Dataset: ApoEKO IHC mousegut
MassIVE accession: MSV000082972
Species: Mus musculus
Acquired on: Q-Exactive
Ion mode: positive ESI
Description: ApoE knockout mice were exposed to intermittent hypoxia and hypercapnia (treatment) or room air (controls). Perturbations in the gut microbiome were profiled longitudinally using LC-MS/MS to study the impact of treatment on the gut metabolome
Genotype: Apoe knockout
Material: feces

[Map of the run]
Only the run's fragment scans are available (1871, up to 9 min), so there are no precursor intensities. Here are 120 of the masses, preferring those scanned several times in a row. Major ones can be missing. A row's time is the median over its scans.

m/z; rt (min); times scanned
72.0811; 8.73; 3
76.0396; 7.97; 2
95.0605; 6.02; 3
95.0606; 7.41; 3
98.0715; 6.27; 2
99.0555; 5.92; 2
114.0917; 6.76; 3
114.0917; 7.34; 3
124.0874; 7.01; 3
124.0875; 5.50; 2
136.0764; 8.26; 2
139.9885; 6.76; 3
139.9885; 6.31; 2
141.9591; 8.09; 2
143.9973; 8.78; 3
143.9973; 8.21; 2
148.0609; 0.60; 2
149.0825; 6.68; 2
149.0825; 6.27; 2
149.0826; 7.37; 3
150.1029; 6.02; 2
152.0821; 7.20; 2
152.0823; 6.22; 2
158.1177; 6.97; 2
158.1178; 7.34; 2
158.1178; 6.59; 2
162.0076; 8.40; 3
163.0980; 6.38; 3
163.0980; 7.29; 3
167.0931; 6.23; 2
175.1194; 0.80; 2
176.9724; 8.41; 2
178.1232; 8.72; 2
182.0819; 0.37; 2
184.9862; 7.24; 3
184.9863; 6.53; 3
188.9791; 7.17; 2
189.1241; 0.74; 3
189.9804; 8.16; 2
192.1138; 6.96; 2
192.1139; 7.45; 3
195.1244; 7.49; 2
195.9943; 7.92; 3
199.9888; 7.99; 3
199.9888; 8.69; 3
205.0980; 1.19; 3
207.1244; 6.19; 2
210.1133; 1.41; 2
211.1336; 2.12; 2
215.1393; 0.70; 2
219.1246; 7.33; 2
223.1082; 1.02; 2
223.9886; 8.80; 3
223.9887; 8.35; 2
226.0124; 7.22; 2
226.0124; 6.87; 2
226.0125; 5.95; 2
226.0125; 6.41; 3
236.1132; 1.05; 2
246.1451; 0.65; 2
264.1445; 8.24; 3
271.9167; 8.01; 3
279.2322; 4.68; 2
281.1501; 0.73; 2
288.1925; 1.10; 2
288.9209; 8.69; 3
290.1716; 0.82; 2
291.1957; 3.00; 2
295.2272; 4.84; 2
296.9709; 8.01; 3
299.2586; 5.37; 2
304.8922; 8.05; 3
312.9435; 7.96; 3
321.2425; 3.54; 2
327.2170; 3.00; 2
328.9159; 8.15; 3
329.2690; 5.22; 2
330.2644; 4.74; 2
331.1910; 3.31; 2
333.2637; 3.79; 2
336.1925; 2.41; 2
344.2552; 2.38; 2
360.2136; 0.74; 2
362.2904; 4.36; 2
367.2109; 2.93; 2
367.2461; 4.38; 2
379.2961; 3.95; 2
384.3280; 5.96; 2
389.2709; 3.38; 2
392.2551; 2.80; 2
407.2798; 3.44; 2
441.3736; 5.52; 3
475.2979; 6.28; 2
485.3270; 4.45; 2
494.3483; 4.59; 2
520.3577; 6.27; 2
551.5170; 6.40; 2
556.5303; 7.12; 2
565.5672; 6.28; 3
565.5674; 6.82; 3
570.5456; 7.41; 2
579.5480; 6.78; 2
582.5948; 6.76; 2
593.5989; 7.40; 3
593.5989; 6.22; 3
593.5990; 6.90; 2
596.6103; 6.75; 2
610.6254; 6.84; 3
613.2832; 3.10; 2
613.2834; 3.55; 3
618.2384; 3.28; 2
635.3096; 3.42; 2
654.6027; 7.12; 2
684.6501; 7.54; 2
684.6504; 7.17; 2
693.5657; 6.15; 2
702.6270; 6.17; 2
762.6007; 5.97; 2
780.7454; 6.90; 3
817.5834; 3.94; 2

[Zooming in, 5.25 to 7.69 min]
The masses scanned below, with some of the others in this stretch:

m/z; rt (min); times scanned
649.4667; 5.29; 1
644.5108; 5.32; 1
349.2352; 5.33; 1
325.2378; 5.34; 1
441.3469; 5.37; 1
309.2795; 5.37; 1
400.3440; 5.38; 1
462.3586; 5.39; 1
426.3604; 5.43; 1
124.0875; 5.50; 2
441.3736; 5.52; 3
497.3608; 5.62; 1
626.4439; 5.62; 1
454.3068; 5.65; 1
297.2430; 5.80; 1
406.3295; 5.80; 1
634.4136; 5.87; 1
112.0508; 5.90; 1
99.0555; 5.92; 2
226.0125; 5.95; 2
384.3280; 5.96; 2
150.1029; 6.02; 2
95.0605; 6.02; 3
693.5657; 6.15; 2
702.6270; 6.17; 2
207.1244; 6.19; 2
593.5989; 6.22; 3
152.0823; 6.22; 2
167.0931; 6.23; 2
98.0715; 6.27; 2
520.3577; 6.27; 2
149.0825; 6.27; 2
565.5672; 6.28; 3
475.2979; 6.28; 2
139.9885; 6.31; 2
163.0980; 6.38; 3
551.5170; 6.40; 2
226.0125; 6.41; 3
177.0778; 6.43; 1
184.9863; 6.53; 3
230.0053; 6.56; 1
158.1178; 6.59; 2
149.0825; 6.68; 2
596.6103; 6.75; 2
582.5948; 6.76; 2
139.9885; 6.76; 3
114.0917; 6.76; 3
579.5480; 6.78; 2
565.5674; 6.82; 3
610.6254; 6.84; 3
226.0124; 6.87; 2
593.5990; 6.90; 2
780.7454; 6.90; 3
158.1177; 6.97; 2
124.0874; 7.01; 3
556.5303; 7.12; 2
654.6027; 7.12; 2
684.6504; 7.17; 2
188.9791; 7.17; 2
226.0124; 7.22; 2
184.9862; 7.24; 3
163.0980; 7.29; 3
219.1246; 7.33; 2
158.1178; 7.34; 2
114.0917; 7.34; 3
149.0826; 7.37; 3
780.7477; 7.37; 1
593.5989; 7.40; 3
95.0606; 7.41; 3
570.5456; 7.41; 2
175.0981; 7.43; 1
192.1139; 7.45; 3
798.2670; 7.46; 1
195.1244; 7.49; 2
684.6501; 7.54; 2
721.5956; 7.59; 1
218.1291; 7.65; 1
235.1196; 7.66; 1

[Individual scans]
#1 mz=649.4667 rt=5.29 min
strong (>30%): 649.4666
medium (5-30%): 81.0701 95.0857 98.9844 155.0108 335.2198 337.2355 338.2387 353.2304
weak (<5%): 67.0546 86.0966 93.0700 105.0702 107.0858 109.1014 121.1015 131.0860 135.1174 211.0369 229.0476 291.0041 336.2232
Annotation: Low-mass fragments fit 135.1174 C10H15+, 131.0860 C10H11+, 121.1015 C9H13+, 109.1014 C8H13+, 107.0858 C8H11+, 105.0702 C8H9+, 95.0857 C7H11+, 93.0700 C7H9+, 86.0966 C5H12N+, 81.0701 C6H9+, 67.0546 C5H7+.

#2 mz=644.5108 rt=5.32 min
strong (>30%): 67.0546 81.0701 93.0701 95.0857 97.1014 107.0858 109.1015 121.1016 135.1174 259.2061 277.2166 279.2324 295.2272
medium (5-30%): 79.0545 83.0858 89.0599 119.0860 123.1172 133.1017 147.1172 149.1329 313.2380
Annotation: Ion C36H70NO8+, likely [M+NH4]+ of C36H66O8; structure open. Estimated probability 0.94. Likely class: Fatty Acyls.
Fragment ions:
- 313.2380: C18H33O4+
- 295.2272: C18H31O3+
- 279.2324: C18H31O2+
- 277.2166: C18H29O2+
- 259.2061: C18H27O+
- 149.1329: C11H17+
- 147.1172: C11H15+
- 135.1174: C10H15+
- 133.1017: C10H13+
- 123.1172: C9H15+
- 121.1016: C9H13+
- 119.0860: C9H11+
- 109.1015: C8H13+
- 107.0858: C8H11+
- 97.1014: C7H13+
- 95.0857: C7H11+
- 93.0701: C7H9+
- 83.0858: C6H11+
- 81.0701: C6H9+
- 79.0545: C6H7+
- 67.0546: C5H7+

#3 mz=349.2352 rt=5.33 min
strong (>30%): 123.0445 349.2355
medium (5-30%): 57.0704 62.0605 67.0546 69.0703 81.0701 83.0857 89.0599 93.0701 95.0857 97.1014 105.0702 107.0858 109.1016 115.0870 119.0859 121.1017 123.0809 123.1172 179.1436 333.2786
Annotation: Composition C19H34NaO4+; not identified further. Another ion of the same compound would help confirm this. Estimated probability 0.95.
Fragment ions:
- 349.2355: C19H34NaO4+ (precursor)
- 179.1436: C12H19O+
- 123.1172: C9H15+
- 123.0809: C8H11O+
- 123.0445: C7H7O2+
- 121.1017: C9H13+
- 119.0859: C9H11+
- 109.1016: C8H13+
- 107.0858: C8H11+
- 105.0702: C8H9+
- 97.1014: C7H13+
- 95.0857: C7H11+
- 93.0701: C7H9+
- 83.0857: C6H11+
- 81.0701: C6H9+
- 69.0703: C5H9+
- 67.0546: C5H7+
- 57.0704: C4H9+

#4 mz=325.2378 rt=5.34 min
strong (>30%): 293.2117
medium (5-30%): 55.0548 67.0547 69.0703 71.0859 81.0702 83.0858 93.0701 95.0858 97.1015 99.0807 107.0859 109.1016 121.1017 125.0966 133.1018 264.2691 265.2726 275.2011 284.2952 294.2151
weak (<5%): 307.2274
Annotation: Composition C19H33O4+; not identified further. Estimated probability 1.00. Likely class: Fatty Acyls.
Fragment ions:
- 307.2274: C19H31O3+ (loss of H2O)
- 293.2117: C18H29O3+ (loss of CH4O)
- 275.2011: C18H27O2+
- 133.1018: C10H13+
- 125.0966: C8H13O+
- 121.1017: C9H13+
- 109.1016: C8H13+
- 107.0859: C8H11+
- 99.0807: C6H11O+
- 97.1015: C7H13+
- 95.0858: C7H11+
- 93.0701: C7H9+
- 83.0858: C6H11+
- 81.0702: C6H9+
- 71.0859: C5H11+
- 69.0703: C5H9+
- 67.0547: C5H7+
- 55.0548: C4H7+

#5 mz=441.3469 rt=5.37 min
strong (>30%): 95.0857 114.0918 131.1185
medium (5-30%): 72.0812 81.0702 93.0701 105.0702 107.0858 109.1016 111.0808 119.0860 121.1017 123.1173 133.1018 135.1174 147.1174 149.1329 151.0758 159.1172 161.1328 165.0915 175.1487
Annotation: Ion C28H45N2O2+, likely [M+H]+ of C28H44N2O2; structure open. Estimated probability 0.75.
Fragment ions:
- 175.1487: C13H19+
- 165.0915: C10H13O2+
- 161.1328: C12H17+
- 159.1172: C12H15+
- 151.0758: C9H11O2+
- 149.1329: C11H17+
- 147.1174: C11H15+
- 135.1174: C10H15+
- 133.1018: C10H13+
- 131.1185: C6H15N2O+
- 123.1173: C9H15+
- 121.1017: C9H13+
- 119.0860: C9H11+
- 114.0918: C6H12NO+
- 111.0808: C7H11O+
- 109.1016: C8H13+
- 107.0858: C8H11+
- 105.0702: C8H9+
- 95.0857: C7H11+
- 93.0701: C7H9+
- 81.0702: C6H9+
- 72.0812: C4H10N+

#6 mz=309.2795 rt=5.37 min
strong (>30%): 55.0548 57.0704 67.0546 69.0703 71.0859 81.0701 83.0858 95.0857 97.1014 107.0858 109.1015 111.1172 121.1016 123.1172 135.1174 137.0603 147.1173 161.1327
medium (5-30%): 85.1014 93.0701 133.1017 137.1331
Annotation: Composition C20H37O2+; not identified further. Estimated probability 1.00. Likely class: Fatty Acyls.
Fragment ions:
- 161.1327: C12H17+
- 147.1173: C11H15+
- 137.1331: C10H17+
- 135.1174: C10H15+
- 133.1017: C10H13+
- 123.1172: C9H15+
- 121.1016: C9H13+
- 111.1172: C8H15+
- 109.1015: C8H13+
- 107.0858: C8H11+
- 97.1014: C7H13+
- 95.0857: C7H11+
- 93.0701: C7H9+
- 85.1014: C6H13+
- 83.0858: C6H11+
- 81.0701: C6H9+
- 71.0859: C5H11+
- 69.0703: C5H9+
- 67.0546: C5H7+
- 57.0704: C4H9+
- 55.0548: C4H7+

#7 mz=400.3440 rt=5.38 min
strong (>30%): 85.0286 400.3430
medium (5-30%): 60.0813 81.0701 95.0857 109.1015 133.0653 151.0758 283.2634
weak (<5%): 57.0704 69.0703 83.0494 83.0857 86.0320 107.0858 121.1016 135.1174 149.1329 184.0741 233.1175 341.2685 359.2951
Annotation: CAR 16:0, C23H45NO4, [M+H]+; acylcarnitine by its class-specific fragments.
Fragment ions:
- 400.3430: C23H46NO4+ (precursor)
- 341.2685: C20H37O4+ (loss of C3H9N)
- 283.2634: C18H35O2+
- 151.0758: C9H11O2+
- 135.1174: C10H15+
- 133.0653: C9H9O+
- 121.1016: C9H13+
- 109.1015: C8H13+
- 95.0857: C7H11+
- 85.0286: C4H5O2+
- 83.0857: C6H11+
- 83.0494: C5H7O+
- 81.0701: C6H9+
- 60.0813: C3H10N+
- 57.0704: C4H9+

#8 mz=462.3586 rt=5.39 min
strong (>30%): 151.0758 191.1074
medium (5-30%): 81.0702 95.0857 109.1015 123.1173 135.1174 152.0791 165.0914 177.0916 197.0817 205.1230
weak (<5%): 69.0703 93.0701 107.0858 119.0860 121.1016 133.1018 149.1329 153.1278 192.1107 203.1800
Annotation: Ion C28H48NO4+, likely [M+NH4]+ of C28H44O4; structure open. Estimated probability 0.99. Likely class: Prenol lipids.
Fragment ions:
- 205.1230: C13H17O2+
- 197.0817: C10H13O4+
- 191.1074: C12H15O2+
- 177.0916: C11H13O2+
- 165.0914: C10H13O2+
- 151.0758: C9H11O2+
- 135.1174: C10H15+
- 123.1173: C9H15+
- 121.1016: C9H13+
- 109.1015: C8H13+
- 107.0858: C8H11+
- 95.0857: C7H11+
- 81.0702: C6H9+

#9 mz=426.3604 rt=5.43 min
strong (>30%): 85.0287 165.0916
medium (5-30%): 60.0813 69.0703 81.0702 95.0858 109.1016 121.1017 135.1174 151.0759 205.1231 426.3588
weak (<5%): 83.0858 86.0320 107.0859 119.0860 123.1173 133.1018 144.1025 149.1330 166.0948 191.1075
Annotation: Ion formula probably C25H48NO4+. This scan alone may not settle the call. Estimated probability 0.77.
Fragment ions:
- 426.3588: C25H48NO4+ (precursor)
- 205.1231: C13H17O2+
- 191.1075: C12H15O2+
- 165.0916: C10H13O2+
- 151.0759: C9H11O2+
- 135.1174: C10H15+
- 133.1018: C10H13+
- 123.1173: C9H15+
- 121.1017: C9H13+
- 109.1016: C8H13+
- 107.0859: C8H11+
- 95.0858: C7H11+
- 85.0287: C4H5O2+
- 83.0858: C6H11+
- 81.0702: C6H9+
- 69.0703: C5H9+
- 60.0813: C3H10N+

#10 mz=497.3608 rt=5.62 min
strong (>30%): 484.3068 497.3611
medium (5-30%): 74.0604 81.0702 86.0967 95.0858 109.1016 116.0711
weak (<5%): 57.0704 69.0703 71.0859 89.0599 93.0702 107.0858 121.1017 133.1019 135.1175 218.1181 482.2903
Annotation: Low-mass fragments fit 116.0711 C5H10NO2+, 109.1016 C8H13+, 95.0858 C7H11+, 86.0967 C5H12N+, 81.0702 C6H9+, 74.0604 C3H8NO+.

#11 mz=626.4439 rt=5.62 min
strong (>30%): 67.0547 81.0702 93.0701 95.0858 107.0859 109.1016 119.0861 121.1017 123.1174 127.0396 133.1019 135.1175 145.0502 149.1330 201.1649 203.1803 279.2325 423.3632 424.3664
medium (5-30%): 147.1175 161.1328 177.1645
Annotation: Precursor loses C8H13NO5 to 423.3632. Low-mass fragments fit 161.1328 C12H17+, 149.1330 C11H17+, 147.1175 C11H15+, 145.0502 C6H9O4+, 135.1175 C10H15+, 133.1019 C10H13+, 127.0396 C6H7O3+, 123.1174 C9H15+, 121.1017 C9H13+, 119.0861 C9H11+, 109.1016 C8H13+, 107.0859 C8H11+, 95.0858 C7H11+, 93.0701 C7H9+, 81.0702 C6H9+, 67.0547 C5H7+. Formula candidates: C38H60NO6+, score 0.49.

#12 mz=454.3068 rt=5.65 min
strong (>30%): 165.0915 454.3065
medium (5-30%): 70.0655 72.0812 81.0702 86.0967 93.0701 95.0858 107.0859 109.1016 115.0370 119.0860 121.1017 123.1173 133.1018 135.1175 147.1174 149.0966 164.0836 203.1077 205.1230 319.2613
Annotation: Formula candidates: C27H40N3O3+, score 0.60. Top candidate: [M+H]+ of C27H39N3O3. If C27H40N3O3+: fragment formulas: 205.1230 C13H17O2+, 203.1077 C13H15O2+, 165.0915 C10H13O2+, 149.0966 C10H13O+, 147.1174 C11H15+, 135.1175 C10H15+, 133.1018 C10H13+, 123.1173 C9H15+, 121.1017 C9H13+, 119.0860 C9H11+, 109.1016 C8H13+, 107.0859 C8H11+, 95.0858 C7H11+, 93.0701 C7H9+, 86.0967 C5H12N+, 81.0702 C6H9+, 72.0812 C4H10N+, 70.0655 C4H8N+.

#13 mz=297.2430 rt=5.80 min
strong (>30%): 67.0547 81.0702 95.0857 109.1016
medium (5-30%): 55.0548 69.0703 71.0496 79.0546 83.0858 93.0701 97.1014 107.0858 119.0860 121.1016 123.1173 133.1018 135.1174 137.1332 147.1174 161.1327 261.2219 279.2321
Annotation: A weak lead: FA 18:1;O2, C18H34O4, [M+H-H2O]+. Estimated probability 0.55.
Fragment ions:
- 279.2321: C18H31O2+ (loss of H2O)
- 261.2219: C18H29O+ (loss of 2 H2O)
- 161.1327: C12H17+
- 147.1174: C11H15+
- 137.1332: C10H17+
- 135.1174: C10H15+
- 133.1018: C10H13+
- 123.1173: C9H15+
- 121.1016: C9H13+
- 119.0860: C9H11+
- 109.1016: C8H13+
- 107.0858: C8H11+
- 97.1014: C7H13+
- 95.0857: C7H11+
- 93.0701: C7H9+
- 83.0858: C6H11+
- 81.0702: C6H9+
- 79.0546: C6H7+
- 71.0496: C4H7O+
- 69.0703: C5H9+
- 67.0547: C5H7+
- 55.0548: C4H7+

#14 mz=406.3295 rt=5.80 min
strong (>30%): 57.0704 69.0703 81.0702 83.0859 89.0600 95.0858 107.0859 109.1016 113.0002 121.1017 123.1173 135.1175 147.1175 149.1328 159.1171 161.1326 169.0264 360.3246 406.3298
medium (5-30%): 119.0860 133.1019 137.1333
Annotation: Ion C23H45NNaO3+, likely [M+Na]+ of C23H45NO3; structure open. Estimated probability 0.84. Likely class: Carboxylic acids and derivatives. Another ion of the same compound would help confirm this.
Fragment ions:
- 406.3298: C23H45NNaO3+ (precursor)
- 360.3246: C22H43NNaO+ (loss of CH2O2)
- 161.1326: C12H17+
- 159.1171: C12H15+
- 149.1328: C11H17+
- 147.1175: C11H15+
- 137.1333: C10H17+
- 135.1175: C10H15+
- 133.1019: C10H13+
- 123.1173: C9H15+
- 121.1017: C9H13+
- 119.0860: C9H11+
- 109.1016: C8H13+
- 107.0859: C8H11+
- 95.0858: C7H11+
- 83.0859: C6H11+
- 81.0702: C6H9+
- 69.0703: C5H9+
- 57.0704: C4H9+

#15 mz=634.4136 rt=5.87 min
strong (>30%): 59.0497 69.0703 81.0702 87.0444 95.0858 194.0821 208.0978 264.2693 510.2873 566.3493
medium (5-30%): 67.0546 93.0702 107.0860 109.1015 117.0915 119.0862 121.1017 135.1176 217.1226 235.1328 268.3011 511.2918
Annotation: Low-mass fragments fit 135.1176 C10H15+, 121.1017 C9H13+, 119.0862 C9H11+, 117.0915 C6H13O2+, 109.1015 C8H13+, 107.0860 C8H11+, 95.0858 C7H11+, 93.0702 C7H9+, 87.0444 C4H7O2+, 81.0702 C6H9+, 69.0703 C5H9+, 67.0546 C5H7+, 59.0497 C3H7O+. Formula candidates: C39H56NO6+, score 0.11.

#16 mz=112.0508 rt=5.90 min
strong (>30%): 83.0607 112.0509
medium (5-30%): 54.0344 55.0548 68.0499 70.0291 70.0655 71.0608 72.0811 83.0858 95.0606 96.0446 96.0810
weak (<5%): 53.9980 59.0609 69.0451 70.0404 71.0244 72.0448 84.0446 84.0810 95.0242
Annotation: Ion C4H6N3O+, likely [M+H]+ of C4H5N3O; structure open.

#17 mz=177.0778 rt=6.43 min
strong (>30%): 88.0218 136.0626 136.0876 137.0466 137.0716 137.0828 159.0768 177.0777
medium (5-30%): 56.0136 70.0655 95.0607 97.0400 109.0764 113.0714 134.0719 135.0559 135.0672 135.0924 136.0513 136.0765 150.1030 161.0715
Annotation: Ion formula probably C8H9N4O+. The call may need more than this one scan. Estimated probability 0.73.
Fragment ions:
- 177.0777: C8H9N4O+ (precursor)
- 137.0716: C7H9N2O+ (loss of CN2)
- 137.0466: C5H5N4O+ (loss of C3H4)
- 136.0626: C7H8N2O+•
- 136.0513: C6H6N3O+ (loss of C2H3N)
- 135.0672: C6H7N4+ (loss of C2H2O)
- 135.0559: C7H7N2O+ (loss of CH2N2)
- 134.0719: C7H8N3+ (loss of HNCO)
- 109.0764: C6H9N2+ (loss of C2N2O)
- 97.0400: C4H5N2O+ (loss of C4H4N2)
- 95.0607: C5H7N2+ (loss of C3H2N2O)
- 56.0136: C2H2NO+

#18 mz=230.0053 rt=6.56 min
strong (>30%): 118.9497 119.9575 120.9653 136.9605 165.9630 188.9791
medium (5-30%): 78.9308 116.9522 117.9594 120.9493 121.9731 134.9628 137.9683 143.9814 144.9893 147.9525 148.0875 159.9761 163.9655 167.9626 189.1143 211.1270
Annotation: Likely inorganic or metal-containing ion. Estimated probability 0.80.

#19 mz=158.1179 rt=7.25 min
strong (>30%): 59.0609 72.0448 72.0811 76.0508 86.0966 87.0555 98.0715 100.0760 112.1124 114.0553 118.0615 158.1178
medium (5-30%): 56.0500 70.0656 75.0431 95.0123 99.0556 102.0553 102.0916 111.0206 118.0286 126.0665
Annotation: Ion C8H16NO2+, likely [M+H]+ of C8H15NO2; structure open. Estimated probability 0.91.
Fragment ions:
- 158.1178: C8H16NO2+ (precursor)
- 114.0553: C5H8NO2+ (loss of C3H8)
- 112.1124: C7H14N+ (loss of CH2O2)
- 102.0916: C5H12NO+ (loss of C3H4O)
- 102.0553: C4H8NO2+ (loss of C4H8)
- 100.0760: C5H10NO+ (loss of C3H6O)
- 86.0966: C5H12N+ (loss of C3H4O2)
- 72.0811: C4H10N+ (loss of C4H6O2)
- 72.0448: C3H6NO+ (loss of C5H10O)
- 70.0656: C4H8N+ (loss of C4H8O2)
- 56.0500: C3H6N+

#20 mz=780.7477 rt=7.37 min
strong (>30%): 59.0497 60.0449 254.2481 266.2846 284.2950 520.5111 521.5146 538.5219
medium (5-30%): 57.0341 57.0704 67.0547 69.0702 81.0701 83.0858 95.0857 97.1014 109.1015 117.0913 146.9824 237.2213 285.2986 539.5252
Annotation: Tentatively CCCCCCCCCCCCCCCC(O)C(CO)NC(=O)CC(CCCCCCCCCCCCC)OC(=O)CCCCCCCCCCCCCC or a related isomer (C49H97NO5, [M+H]+). Estimated probability 0.52. Likely class: Fatty Acyls.
Fragment ions:
- 538.5219: C34H68NO3+
- 520.5111: C34H66NO2+
- 284.2950: C18H38NO+
- 266.2846: C18H36N+
- 254.2481: C16H32NO+
- 237.2213: C16H29O+
- 117.0913: C6H13O2+
- 109.1015: C8H13+
- 97.1014: C7H13+
- 95.0857: C7H11+
- 83.0858: C6H11+
- 81.0701: C6H9+
- 69.0702: C5H9+
- 67.0547: C5H7+
- 60.0449: C2H6NO+
- 59.0497: C3H7O+
- 57.0704: C4H9+
- 57.0341: C3H5O+
Ranked candidates for C49H97NO5 [M+H]+:
- CCCCCCCCCCCCCCCC(O)C(CO)NC(=O)CC(CCCCCCCCCCCCC)OC(=O)CCCCCCCCCCCCCC (41%)
- other (59%)

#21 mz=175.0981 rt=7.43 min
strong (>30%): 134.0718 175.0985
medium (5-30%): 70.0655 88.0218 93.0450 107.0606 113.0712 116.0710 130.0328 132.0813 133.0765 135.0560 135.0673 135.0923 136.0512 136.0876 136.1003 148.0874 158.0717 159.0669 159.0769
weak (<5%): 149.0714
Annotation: Composition C9H11N4+; not identified further. Estimated probability 0.91.
Fragment ions:
- 175.0985: C9H11N4+ (precursor)
- 159.0669: C8H7N4+ (loss of CH4)
- 158.0717: C9H8N3+ (loss of NH3)
- 148.0874: C8H10N3+ (loss of HCN)
- 136.0876: C7H10N3+ (loss of C2HN)
- 135.0923: C8H11N2+ (loss of CN2)
- 135.0673: C6H7N4+ (loss of C3H4)
- 134.0718: C7H8N3+ (loss of C2H3N)
- 133.0765: C8H9N2+ (loss of CH2N2)
- 107.0606: C6H7N2+ (loss of C3H4N2)
- 93.0450: C5H5N2+ (loss of C4H6N2)
- 70.0655: C4H8N+

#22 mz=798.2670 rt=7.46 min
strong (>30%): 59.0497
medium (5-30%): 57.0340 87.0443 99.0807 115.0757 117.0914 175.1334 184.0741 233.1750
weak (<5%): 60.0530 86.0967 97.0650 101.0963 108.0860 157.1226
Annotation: Low-mass fragments fit 117.0914 C6H13O2+, 115.0757 C6H11O2+, 99.0807 C6H11O+, 87.0443 C4H7O2+, 59.0497 C3H7O+, 57.0340 C3H5O+.

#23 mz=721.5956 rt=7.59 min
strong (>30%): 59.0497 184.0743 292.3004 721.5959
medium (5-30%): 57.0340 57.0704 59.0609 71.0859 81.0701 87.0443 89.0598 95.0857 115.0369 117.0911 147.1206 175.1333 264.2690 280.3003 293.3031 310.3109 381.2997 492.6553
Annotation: Low-mass fragments fit 117.0911 C6H13O2+, 95.0857 C7H11+, 89.0598 C4H9O2+, 87.0443 C4H7O2+, 81.0701 C6H9+, 71.0859 C5H11+, 59.0609 C2H7N2+, 59.0497 C3H7O+, 57.0704 C4H9+, 57.0340 C3H5O+.

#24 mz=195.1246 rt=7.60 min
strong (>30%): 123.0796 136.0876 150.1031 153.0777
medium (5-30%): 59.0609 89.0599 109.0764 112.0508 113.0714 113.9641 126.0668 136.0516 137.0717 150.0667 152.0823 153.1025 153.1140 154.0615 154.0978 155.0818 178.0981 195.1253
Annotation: Ion formula probably C9H15N4O+. Another ion of the same compound would help confirm this. Estimated probability 0.81.
Fragment ions:
- 195.1253: C9H15N4O+ (precursor)
- 178.0981: C9H12N3O+ (loss of NH3)
- 154.0978: C7H12N3O+ (loss of C2H3N)
- 153.1140: C7H13N4+ (loss of C2H2O)
- 153.1025: C8H13N2O+ (loss of CH2N2)
- 153.0777: C6H9N4O+ (loss of C3H6)
- 152.0823: C7H10N3O+ (loss of C2H5N)
- 150.1031: C8H12N3+ (loss of CH3NO)
- 150.0667: C7H8N3O+ (loss of C2H7N)
- 137.0717: C7H9N2O+ (loss of C2H6N2)
- 136.0876: C7H10N3+ (loss of C2H5NO)
- 136.0516: C6H6N3O+ (loss of C3H9N)
- 126.0668: C5H8N3O+ (loss of C4H7N)
- 123.0796: C6H9N3+•
- 113.0714: C5H9N2O+ (loss of C4H6N2)
- 112.0508: C4H6N3O+ (loss of C5H9N)
- 109.0764: C6H9N2+ (loss of C3H6N2O)
- 59.0609: C2H7N2+

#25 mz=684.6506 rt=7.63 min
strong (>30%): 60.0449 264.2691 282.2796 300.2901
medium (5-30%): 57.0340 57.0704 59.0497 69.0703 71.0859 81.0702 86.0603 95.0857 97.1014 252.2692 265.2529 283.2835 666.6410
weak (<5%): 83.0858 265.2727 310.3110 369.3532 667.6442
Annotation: Composition C42H86NO5+; not identified further. Estimated probability 1.00. Likely class: Sphingolipids.
Fragment ions:
- 666.6410: C42H84NO4+ (loss of H2O)
- 369.3532: C27H45+
- 310.3110: C20H40NO+
- 300.2901: C18H38NO2+
- 282.2796: C18H36NO+
- 265.2529: C18H33O+
- 264.2691: C18H34N+
- 252.2692: C17H34N+
- 97.1014: C7H13+
- 95.0857: C7H11+
- 86.0603: C4H8NO+
- 83.0858: C6H11+
- 81.0702: C6H9+
- 71.0859: C5H11+
- 69.0703: C5H9+
- 60.0449: C2H6NO+
- 59.0497: C3H7O+
- 57.0704: C4H9+
- 57.0340: C3H5O+

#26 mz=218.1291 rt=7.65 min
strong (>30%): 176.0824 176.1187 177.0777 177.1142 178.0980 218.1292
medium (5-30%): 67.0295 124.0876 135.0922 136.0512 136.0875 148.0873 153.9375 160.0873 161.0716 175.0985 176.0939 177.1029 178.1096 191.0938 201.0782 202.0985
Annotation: Precursor loses C2H2O to 176.1187, C3H6 to 176.0824. Low-mass fragments fit 160.0873 C9H10N3+, 148.0873 C8H10N3+, 136.0875 C7H10N3+, 135.0922 C8H11N2+, 124.0876 C6H10N3+, 67.0295 C3H3N2+.

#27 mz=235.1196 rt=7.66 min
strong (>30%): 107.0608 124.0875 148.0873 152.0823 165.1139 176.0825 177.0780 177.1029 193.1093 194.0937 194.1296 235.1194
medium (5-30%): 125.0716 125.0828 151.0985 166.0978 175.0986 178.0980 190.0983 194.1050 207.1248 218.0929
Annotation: Ion formula probably C11H15N4O2+. Estimated probability 0.50.
Fragment ions:
- 235.1194: C11H15N4O2+ (precursor)
- 218.0929: C11H12N3O2+ (loss of NH3)
- 207.1248: C10H15N4O+ (loss of CO)
- 194.1050: C10H14N2O2+•
- 194.0937: C9H12N3O2+ (loss of C2H3N)
- 193.1093: C9H13N4O+ (loss of C2H2O)
- 190.0983: C10H12N3O+ (loss of CH3NO)
- 178.0980: C9H12N3O+ (loss of C2H3NO)
- 177.1029: C10H13N2O+ (loss of CH2N2O)
- 177.0780: C8H9N4O+ (loss of C3H6O)
- 176.0825: C9H10N3O+ (loss of C2H5NO)
- 175.0986: C9H11N4+ (loss of C2H4O2)
- 166.0978: C8H12N3O+ (loss of C3H3NO)
- 165.1139: C8H13N4+ (loss of C3H2O2)
- 152.0823: C7H10N3O+ (loss of C4H5NO)
- 151.0985: C7H11N4+ (loss of C4H4O2)
- 148.0873: C8H10N3+ (loss of C3H5NO2)
- 125.0828: C5H9N4+
- 125.0716: C6H9N2O+
- 124.0875: C6H10N3+
- 107.0608: C6H7N2+

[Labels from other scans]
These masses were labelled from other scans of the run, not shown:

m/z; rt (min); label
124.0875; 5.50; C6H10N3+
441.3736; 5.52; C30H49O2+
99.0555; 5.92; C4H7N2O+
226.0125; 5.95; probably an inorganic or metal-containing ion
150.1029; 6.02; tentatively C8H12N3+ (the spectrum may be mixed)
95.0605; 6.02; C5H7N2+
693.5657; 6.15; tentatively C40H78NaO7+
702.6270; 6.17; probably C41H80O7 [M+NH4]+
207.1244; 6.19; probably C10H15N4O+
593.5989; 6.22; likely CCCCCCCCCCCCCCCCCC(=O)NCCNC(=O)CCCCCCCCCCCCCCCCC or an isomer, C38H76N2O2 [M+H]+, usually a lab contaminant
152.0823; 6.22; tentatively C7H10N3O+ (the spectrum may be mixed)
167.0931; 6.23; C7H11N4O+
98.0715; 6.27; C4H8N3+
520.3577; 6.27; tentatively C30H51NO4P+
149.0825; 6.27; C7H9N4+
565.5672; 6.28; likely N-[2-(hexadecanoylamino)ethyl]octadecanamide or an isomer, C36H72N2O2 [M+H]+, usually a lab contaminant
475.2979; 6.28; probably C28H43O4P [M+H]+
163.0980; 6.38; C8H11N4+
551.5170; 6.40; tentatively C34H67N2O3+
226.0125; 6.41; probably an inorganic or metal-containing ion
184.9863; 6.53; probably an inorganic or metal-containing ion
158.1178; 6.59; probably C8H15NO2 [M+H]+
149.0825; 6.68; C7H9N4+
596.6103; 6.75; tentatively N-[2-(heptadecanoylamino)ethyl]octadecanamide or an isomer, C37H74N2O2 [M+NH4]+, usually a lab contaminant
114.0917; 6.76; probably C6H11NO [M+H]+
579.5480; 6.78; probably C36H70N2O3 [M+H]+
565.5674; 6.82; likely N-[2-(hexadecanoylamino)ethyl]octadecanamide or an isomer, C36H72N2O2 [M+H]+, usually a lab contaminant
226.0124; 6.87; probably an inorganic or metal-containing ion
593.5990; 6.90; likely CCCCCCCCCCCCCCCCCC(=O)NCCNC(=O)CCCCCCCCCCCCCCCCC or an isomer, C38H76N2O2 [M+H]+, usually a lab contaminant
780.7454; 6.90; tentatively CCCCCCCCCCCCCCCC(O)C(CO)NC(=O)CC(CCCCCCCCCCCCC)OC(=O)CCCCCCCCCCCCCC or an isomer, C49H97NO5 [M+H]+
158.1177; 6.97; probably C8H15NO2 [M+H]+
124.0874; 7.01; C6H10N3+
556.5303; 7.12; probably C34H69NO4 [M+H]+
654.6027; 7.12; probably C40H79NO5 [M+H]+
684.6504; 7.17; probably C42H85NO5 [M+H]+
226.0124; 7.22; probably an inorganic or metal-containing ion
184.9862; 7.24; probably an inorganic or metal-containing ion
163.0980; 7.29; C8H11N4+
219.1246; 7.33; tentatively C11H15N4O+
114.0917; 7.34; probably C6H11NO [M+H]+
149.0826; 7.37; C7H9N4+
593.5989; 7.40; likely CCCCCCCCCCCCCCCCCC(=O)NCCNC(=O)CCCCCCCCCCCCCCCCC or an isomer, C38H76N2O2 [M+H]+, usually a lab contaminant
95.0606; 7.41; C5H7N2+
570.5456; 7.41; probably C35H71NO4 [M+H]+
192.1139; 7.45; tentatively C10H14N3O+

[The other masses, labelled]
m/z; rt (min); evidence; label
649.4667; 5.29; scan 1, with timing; probably [M+Na]+ of the molecule that gives 644.5108 (C36H66O8)
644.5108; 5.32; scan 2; probably C36H66O8 [M+NH4]+
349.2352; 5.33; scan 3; probably C19H34NaO4+
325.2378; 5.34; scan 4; C19H33O4+
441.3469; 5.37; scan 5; probably C28H44N2O2 [M+H]+
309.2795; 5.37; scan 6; C20H37O2+
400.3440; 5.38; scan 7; CAR 16:0, C23H45NO4 [M+H]+
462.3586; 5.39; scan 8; probably C28H44O4 [M+NH4]+
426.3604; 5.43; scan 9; tentatively C25H48NO4+
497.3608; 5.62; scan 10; no label
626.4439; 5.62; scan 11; no label
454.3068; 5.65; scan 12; no label
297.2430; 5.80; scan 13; tentatively FA 18:1;O2, C18H34O4 [M+H-H2O]+
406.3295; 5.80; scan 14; probably C23H45NO3 [M+Na]+
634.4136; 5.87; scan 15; no label
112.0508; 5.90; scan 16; probably C4H5N3O [M+H]+
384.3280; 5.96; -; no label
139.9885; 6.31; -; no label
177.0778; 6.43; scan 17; tentatively C8H9N4O+
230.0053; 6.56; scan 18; probably an inorganic or metal-containing ion
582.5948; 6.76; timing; probably [M+NH4]+ of the molecule that gives 565.5674 (likely N-[2-(hexadecanoylamino)ethyl]octadecanamide or an isomer), usually a lab contaminant
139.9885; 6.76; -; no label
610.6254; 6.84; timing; probably [M+NH4]+ of the molecule that gives 593.5990 (C38H76N2O2), usually a lab contaminant
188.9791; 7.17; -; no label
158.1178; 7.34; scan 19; probably C8H15NO2 [M+H]+
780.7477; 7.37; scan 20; tentatively CCCCCCCCCCCCCCCC(O)C(CO)NC(=O)CC(CCCCCCCCCCCCC)OC(=O)CCCCCCCCCCCCCC or an isomer, C49H97NO5 [M+H]+
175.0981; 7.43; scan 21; C9H11N4+
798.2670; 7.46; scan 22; no label
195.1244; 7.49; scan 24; tentatively C9H15N4O+
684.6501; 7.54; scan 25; C42H86NO5+
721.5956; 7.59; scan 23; no label
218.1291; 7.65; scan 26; no label
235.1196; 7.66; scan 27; tentatively C11H15N4O2+

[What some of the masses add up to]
- At 5.32 min, 2 masses probably come from one molecule, C36H66O8: 644.5108 [M+NH4]+ and 649.4667 [M+Na]+.
- At 6.82 min, 2 masses probably come from one molecule, likely N-[2-(hexadecanoylamino)ethyl]octadecanamide or an isomer (C36H72N2O2), usually a lab contaminant: 565.5674 [M+H]+ and 582.5948 [M+NH4]+.
- At 6.90 min, 2 masses probably come from one molecule, likely CCCCCCCCCCCCCCCCCC(=O)NCCNC(=O)CCCCCCCCCCCCCCCCC or an isomer (C38H76N2O2), usually a lab contaminant: 593.5990 [M+H]+ and 610.6254 [M+NH4]+.